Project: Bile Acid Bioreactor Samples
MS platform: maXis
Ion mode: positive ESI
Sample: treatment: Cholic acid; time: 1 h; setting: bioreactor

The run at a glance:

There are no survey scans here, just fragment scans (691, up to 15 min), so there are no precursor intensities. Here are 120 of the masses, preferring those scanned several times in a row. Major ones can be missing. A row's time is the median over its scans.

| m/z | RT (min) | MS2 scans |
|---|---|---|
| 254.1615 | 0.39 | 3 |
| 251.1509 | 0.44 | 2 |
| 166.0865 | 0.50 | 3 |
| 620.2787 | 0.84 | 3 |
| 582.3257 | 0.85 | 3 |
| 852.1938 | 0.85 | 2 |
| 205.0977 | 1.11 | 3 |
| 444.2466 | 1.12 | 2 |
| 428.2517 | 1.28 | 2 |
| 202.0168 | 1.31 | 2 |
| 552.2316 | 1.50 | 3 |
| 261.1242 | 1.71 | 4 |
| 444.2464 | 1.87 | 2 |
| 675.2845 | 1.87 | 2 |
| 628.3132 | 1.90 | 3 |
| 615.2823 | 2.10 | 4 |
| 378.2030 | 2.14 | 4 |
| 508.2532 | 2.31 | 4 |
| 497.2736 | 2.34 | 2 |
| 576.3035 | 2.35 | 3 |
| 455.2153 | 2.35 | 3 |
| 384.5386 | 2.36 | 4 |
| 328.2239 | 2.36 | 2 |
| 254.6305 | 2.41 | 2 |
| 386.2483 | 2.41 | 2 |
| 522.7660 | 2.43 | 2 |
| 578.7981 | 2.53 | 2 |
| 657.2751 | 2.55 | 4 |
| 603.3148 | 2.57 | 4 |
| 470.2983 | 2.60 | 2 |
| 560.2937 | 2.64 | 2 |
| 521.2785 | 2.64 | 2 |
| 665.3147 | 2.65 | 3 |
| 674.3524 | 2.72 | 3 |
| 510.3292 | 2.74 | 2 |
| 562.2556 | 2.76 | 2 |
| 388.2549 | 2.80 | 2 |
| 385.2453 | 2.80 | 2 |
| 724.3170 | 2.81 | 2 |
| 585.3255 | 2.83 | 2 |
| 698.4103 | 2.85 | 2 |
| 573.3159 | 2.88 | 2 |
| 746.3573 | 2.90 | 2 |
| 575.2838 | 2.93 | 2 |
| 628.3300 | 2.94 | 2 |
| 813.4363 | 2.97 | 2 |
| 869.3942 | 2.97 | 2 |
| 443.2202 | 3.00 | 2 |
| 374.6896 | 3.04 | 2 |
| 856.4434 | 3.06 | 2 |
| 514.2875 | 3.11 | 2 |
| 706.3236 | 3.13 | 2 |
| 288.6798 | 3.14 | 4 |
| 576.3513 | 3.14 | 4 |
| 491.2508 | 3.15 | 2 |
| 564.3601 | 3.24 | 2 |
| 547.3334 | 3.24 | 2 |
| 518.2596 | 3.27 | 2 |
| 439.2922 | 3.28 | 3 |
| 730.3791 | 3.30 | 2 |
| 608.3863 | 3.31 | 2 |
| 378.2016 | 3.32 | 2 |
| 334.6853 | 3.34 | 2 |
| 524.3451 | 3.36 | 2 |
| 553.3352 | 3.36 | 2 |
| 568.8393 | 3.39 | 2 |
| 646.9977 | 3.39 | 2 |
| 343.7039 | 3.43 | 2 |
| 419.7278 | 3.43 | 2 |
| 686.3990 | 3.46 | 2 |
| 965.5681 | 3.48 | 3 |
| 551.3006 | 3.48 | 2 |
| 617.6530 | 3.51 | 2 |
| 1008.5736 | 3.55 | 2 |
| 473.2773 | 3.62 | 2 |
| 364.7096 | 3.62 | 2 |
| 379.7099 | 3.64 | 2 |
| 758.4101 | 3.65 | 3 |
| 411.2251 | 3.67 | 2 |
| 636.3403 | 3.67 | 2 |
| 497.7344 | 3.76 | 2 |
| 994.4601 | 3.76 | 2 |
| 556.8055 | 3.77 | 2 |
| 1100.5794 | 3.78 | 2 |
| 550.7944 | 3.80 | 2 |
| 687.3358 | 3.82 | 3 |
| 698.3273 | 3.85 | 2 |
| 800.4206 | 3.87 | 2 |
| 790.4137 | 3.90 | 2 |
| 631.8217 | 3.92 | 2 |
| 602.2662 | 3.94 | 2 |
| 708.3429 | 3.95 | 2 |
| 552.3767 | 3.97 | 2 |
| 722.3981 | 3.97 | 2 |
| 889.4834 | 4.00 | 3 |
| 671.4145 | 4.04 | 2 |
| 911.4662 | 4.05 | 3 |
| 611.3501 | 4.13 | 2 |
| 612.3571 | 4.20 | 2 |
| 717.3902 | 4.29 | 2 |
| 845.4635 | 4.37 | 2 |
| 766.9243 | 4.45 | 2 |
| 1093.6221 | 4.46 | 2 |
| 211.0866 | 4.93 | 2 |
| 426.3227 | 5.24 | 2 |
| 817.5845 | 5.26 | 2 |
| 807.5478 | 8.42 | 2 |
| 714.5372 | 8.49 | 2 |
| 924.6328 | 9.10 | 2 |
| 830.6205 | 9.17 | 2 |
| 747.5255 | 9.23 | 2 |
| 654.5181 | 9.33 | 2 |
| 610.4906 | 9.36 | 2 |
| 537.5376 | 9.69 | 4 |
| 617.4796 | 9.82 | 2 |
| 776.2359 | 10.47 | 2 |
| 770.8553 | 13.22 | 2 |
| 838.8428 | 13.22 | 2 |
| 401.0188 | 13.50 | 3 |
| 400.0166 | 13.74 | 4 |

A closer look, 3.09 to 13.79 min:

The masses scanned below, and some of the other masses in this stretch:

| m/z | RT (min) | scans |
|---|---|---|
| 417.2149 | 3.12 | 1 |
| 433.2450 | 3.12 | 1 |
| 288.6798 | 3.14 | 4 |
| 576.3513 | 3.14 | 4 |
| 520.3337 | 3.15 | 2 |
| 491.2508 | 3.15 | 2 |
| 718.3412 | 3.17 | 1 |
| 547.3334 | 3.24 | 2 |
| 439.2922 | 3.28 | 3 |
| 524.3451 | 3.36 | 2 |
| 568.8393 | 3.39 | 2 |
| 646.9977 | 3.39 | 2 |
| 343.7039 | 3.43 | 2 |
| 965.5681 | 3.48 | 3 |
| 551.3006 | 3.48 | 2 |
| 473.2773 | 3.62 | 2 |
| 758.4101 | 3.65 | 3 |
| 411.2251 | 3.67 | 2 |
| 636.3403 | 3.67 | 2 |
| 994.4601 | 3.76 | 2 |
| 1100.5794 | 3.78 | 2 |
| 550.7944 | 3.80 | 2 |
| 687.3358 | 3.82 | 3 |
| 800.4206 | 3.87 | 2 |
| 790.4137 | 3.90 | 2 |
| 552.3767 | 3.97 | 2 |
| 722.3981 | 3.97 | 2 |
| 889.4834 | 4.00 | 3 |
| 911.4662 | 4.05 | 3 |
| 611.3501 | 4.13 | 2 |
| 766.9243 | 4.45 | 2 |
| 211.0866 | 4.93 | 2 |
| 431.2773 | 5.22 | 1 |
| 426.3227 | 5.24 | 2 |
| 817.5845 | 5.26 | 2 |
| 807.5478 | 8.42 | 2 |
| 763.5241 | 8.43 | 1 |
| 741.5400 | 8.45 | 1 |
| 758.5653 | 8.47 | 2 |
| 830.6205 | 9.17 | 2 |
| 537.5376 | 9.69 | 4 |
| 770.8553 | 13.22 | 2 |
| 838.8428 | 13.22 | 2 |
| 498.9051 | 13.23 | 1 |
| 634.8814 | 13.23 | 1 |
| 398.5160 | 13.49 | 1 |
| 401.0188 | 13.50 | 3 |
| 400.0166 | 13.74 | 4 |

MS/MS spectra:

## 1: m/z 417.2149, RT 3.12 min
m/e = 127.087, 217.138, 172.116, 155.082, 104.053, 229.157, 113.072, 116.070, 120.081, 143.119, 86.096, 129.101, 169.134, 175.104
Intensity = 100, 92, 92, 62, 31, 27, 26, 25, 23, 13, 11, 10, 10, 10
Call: C21H29N4O5+; most likely C21H28N4O5 as [M+H]+. No structure assigned. This scan alone may not settle the call. Estimated probability 0.86.
Assigned peaks: 229.157 C16H21O+; 169.134 C9H17N2O+; 155.082 C7H11N2O2+; 143.119 C7H15N2O+; 129.101 C6H13N2O+; 127.087 C6H11N2O+; 120.081 C8H10N+; 116.070 C5H10NO2+; 113.072 C5H9N2O+; 86.096 C5H12N+
Possible structures for C21H28N4O5 [M+H]+ (probability): NCC(=O)N1CCCC1C(=O)NC(Cc1ccccc1)C(=O)N1CCCC1C(=O)O (in silico) (15%); other (85%)

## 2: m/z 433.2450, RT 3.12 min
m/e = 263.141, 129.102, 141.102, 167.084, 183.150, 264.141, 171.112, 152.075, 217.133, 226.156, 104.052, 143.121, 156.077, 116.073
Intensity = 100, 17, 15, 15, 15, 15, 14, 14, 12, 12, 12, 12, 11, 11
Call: Formula: undetermined. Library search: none.

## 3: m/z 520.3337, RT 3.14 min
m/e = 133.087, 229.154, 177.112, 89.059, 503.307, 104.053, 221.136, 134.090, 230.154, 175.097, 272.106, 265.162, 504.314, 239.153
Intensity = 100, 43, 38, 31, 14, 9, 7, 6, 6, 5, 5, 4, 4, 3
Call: [M+NH4]+ of C22H46O12, probably undecaethylene glycol, OCCOCCOCCOCCOCCOCCOCCOCCOCCOCCOCCO. Estimated probability 0.81. Likely class: Organooxygen compounds.
Assigned peaks: 503.307 C22H47O12+ (NH3 lost); 230.154 C15H20NO+; 221.136 C10H21O5+ from *CCOCCOCCOCCOCCO; 177.112 C8H17O4+ from *CCOCCOCCOCCO; 175.097 C8H15O4+; 133.087 C6H13O3+ from *CCOCCOCCO; 89.059 C4H9O2+ from *CCOCCO
Possible structures for C22H46O12 [M+NH4]+ (probability): undecaethylene glycol, OCCOCCOCCOCCOCCOCCOCCOCCOCCOCCOCCO (81%); other (19%)

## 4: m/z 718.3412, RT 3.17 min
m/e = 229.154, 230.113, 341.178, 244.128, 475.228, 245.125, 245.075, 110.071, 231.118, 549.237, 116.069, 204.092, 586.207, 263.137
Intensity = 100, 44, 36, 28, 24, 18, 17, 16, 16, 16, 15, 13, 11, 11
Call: Small ions: 116.069 C5H10NO2+. Formula: undetermined. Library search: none.

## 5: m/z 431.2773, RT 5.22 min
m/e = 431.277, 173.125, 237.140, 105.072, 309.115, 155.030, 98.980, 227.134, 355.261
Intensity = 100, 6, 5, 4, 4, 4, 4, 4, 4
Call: The ion is C24H40NaO5+. Another ion of the same compound would help confirm this.

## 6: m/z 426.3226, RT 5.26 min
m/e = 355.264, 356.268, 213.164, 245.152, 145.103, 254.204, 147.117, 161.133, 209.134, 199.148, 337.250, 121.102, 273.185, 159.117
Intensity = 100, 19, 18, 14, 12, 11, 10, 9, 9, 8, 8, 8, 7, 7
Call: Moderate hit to cholic acid, CC(CCC(=O)O)C1CCC2C3C(O)CC4CC(O)CCC4(C)C3CC(O)C12C; C24H40O5 as [M+NH4]+. The formula is firmer than the structure.
Assigned peaks: 355.264 C24H35O2+; 337.250 C24H33O+; 213.164 C16H21+; 209.134 C16H17+; 199.148 C15H19+; 161.133 C12H17+; 159.117 C12H15+; 147.117 C11H15+; 145.103 C11H13+; 121.102 C9H13+

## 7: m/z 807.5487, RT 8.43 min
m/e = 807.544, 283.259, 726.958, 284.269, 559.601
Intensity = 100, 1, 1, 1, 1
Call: Tentative composition C40H80NaO14+. Another ion of the same compound would help confirm this.

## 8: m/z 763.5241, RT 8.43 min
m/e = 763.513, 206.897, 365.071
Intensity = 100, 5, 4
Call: Tentative composition C38H76NaO13+. This scan alone may not settle the call.

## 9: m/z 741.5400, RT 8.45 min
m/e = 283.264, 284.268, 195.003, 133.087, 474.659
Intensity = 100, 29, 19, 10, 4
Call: Tentatively CCCCCCCCCCCCCCCC(=O)OCCOCCOCCOCCOCCOCCOCCOCCOCCOCCOCCO or a related isomer (C38H76O13, [M+H]+). This scan alone may not settle the call. Estimated probability 0.64.
Assigned peaks: 283.264 C18H35O2+; 133.087 C6H13O3+

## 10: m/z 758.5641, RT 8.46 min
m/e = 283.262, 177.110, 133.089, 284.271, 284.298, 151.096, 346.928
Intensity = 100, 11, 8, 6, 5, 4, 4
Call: Comes out with scan 9, and together they fit one molecule, C38H76O13, as [M+H]+ there and [M+NH4]+ here. Likely CCCCCCCCCCCCCCCC(=O)OCCOCCOCCOCCOCCOCCOCCOCCOCCOCCOCCO or a close isomer (C38H76O13, [M+NH4]+). Estimated probability 0.70. Likely class: Fatty Acyls.
Assigned peaks: 283.262 C18H35O2+; 177.110 C8H17O4+; 151.096 C6H15O4+

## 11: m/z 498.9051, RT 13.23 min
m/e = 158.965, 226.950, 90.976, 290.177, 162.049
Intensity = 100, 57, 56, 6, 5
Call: Reads as salt cluster ion. Estimated probability 0.96.

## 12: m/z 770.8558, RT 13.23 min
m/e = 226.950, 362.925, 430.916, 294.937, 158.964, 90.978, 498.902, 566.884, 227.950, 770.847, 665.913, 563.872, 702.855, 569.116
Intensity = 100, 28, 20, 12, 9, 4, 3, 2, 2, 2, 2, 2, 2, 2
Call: Reads as salt cluster ion. This scan alone may not settle the call. Estimated probability 0.86.

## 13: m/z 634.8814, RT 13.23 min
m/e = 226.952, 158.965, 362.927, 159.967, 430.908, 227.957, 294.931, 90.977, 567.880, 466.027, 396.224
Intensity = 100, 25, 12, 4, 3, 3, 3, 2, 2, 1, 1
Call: Reads as inorganic or metal-containing ion. Estimated probability 0.80.

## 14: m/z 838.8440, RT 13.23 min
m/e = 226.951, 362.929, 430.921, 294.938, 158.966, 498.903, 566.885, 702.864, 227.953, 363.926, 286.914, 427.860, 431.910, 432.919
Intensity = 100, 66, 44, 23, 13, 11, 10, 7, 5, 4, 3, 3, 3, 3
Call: Reads as salt cluster ion. Estimated probability 0.89.

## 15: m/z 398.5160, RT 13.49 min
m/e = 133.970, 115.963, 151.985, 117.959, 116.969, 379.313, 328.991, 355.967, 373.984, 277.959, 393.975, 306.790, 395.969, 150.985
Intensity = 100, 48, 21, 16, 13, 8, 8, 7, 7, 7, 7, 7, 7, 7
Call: Reads as inorganic or metal-containing ion. This scan alone may not settle the call. Estimated probability 0.55.

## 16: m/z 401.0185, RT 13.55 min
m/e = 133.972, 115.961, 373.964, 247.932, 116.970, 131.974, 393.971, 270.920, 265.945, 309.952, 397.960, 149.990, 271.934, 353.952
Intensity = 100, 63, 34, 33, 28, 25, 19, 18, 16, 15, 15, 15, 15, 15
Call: Reads as inorganic or metal-containing ion. This scan alone may not settle the call. Estimated probability 0.76.

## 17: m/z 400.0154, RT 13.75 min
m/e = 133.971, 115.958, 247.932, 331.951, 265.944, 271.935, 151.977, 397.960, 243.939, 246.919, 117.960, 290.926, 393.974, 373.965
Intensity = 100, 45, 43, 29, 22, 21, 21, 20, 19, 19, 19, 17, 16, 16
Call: Reads as inorganic or metal-containing ion. Estimated probability 0.80.

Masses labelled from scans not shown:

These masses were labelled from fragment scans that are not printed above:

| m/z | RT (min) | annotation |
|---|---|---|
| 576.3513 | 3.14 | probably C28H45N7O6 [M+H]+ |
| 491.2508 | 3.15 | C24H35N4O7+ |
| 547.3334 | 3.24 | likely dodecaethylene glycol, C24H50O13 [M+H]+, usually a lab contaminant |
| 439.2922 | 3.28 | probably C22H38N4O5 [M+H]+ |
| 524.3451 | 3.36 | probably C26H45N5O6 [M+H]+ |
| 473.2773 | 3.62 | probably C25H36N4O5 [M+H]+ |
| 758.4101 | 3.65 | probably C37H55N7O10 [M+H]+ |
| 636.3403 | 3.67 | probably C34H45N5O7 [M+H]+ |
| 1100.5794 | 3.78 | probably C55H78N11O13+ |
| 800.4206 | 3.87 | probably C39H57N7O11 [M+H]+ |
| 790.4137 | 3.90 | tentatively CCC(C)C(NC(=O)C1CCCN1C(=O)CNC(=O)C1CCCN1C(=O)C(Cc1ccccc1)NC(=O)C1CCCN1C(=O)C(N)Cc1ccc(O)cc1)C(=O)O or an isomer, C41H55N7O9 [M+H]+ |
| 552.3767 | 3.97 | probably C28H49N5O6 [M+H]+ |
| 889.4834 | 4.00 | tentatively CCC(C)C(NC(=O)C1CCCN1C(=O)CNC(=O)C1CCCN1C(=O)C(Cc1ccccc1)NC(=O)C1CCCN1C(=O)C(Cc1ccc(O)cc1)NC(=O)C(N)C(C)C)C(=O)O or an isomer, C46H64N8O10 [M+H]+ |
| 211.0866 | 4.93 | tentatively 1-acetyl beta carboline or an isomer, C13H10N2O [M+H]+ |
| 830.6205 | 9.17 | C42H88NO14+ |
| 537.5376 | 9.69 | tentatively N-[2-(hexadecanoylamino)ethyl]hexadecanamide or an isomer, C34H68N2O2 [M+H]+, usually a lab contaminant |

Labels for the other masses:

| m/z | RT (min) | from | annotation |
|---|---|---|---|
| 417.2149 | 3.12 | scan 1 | probably C21H28N4O5 [M+H]+ |
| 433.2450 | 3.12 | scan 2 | unlabelled |
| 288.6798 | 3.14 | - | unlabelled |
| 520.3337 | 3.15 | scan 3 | likely undecaethylene glycol, C22H46O12 [M+NH4]+, usually a lab contaminant |
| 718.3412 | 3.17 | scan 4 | unlabelled |
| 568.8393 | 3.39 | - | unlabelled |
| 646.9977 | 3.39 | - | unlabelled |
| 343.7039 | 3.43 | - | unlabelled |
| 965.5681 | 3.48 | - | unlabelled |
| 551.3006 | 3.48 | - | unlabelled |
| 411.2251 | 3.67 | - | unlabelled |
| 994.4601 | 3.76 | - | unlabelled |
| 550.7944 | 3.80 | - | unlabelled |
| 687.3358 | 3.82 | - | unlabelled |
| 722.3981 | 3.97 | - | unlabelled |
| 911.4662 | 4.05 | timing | probably [M+Na]+ of the molecule that gives 889.4834 (C46H64N8O10) |
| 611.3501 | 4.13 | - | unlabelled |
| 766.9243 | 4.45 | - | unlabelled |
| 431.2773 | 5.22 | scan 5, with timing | probably [M+Na]+ of the molecule that gives 426.3227 (tentatively cholic acid or an isomer) |
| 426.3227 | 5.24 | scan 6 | tentatively cholic acid or an isomer, C24H40O5 [M+NH4]+ |
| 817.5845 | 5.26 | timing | probably [2M+H]+ of the molecule that gives 426.3227 (tentatively cholic acid or an isomer) |
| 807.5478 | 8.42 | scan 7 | tentatively C40H80NaO14+ |
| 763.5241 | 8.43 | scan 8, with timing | probably [M+Na]+ of the molecule that gives 758.5653 (C38H76O13), usually a lab contaminant |
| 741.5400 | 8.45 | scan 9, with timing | probably [M+H]+ of the molecule that gives 758.5653 (C38H76O13), usually a lab contaminant |
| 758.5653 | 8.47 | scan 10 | likely CCCCCCCCCCCCCCCC(=O)OCCOCCOCCOCCOCCOCCOCCOCCOCCOCCOCCO or an isomer, C38H76O13 [M+NH4]+, usually a lab contaminant |
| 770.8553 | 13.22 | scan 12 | probably a salt cluster ion |
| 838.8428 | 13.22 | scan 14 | probably a salt cluster ion |
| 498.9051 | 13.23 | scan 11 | probably a salt cluster ion |
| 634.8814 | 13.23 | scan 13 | probably an inorganic or metal-containing ion |
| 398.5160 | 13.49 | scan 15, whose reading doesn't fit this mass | unlabelled |
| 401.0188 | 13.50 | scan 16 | probably an inorganic or metal-containing ion |
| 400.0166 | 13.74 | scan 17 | probably an inorganic or metal-containing ion |

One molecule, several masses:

- At 4.00 min, 2 masses probably come from one molecule, tentatively CCC(C)C(NC(=O)C1CCCN1C(=O)CNC(=O)C1CCCN1C(=O)C(Cc1ccccc1)NC(=O)C1CCCN1C(=O)C(Cc1ccc(O)cc1)NC(=O)C(N)C(C)C)C(=O)O or an isomer (C46H64N8O10): 889.4834 [M+H]+ and 911.4662 [M+Na]+.
- At 5.24 min, 3 masses probably come from one molecule, tentatively cholic acid or an isomer (C24H40O5): 426.3227 [M+NH4]+, 431.2773 [M+Na]+ and 817.5845 [2M+H]+.
- At 8.47 min, 3 masses probably come from one molecule, likely CCCCCCCCCCCCCCCC(=O)OCCOCCOCCOCCOCCOCCOCCOCCOCCOCCOCCO or an isomer (C38H76O13), usually a lab contaminant: 758.5653 [M+NH4]+, 741.5400 [M+H]+ and 763.5241 [M+Na]+.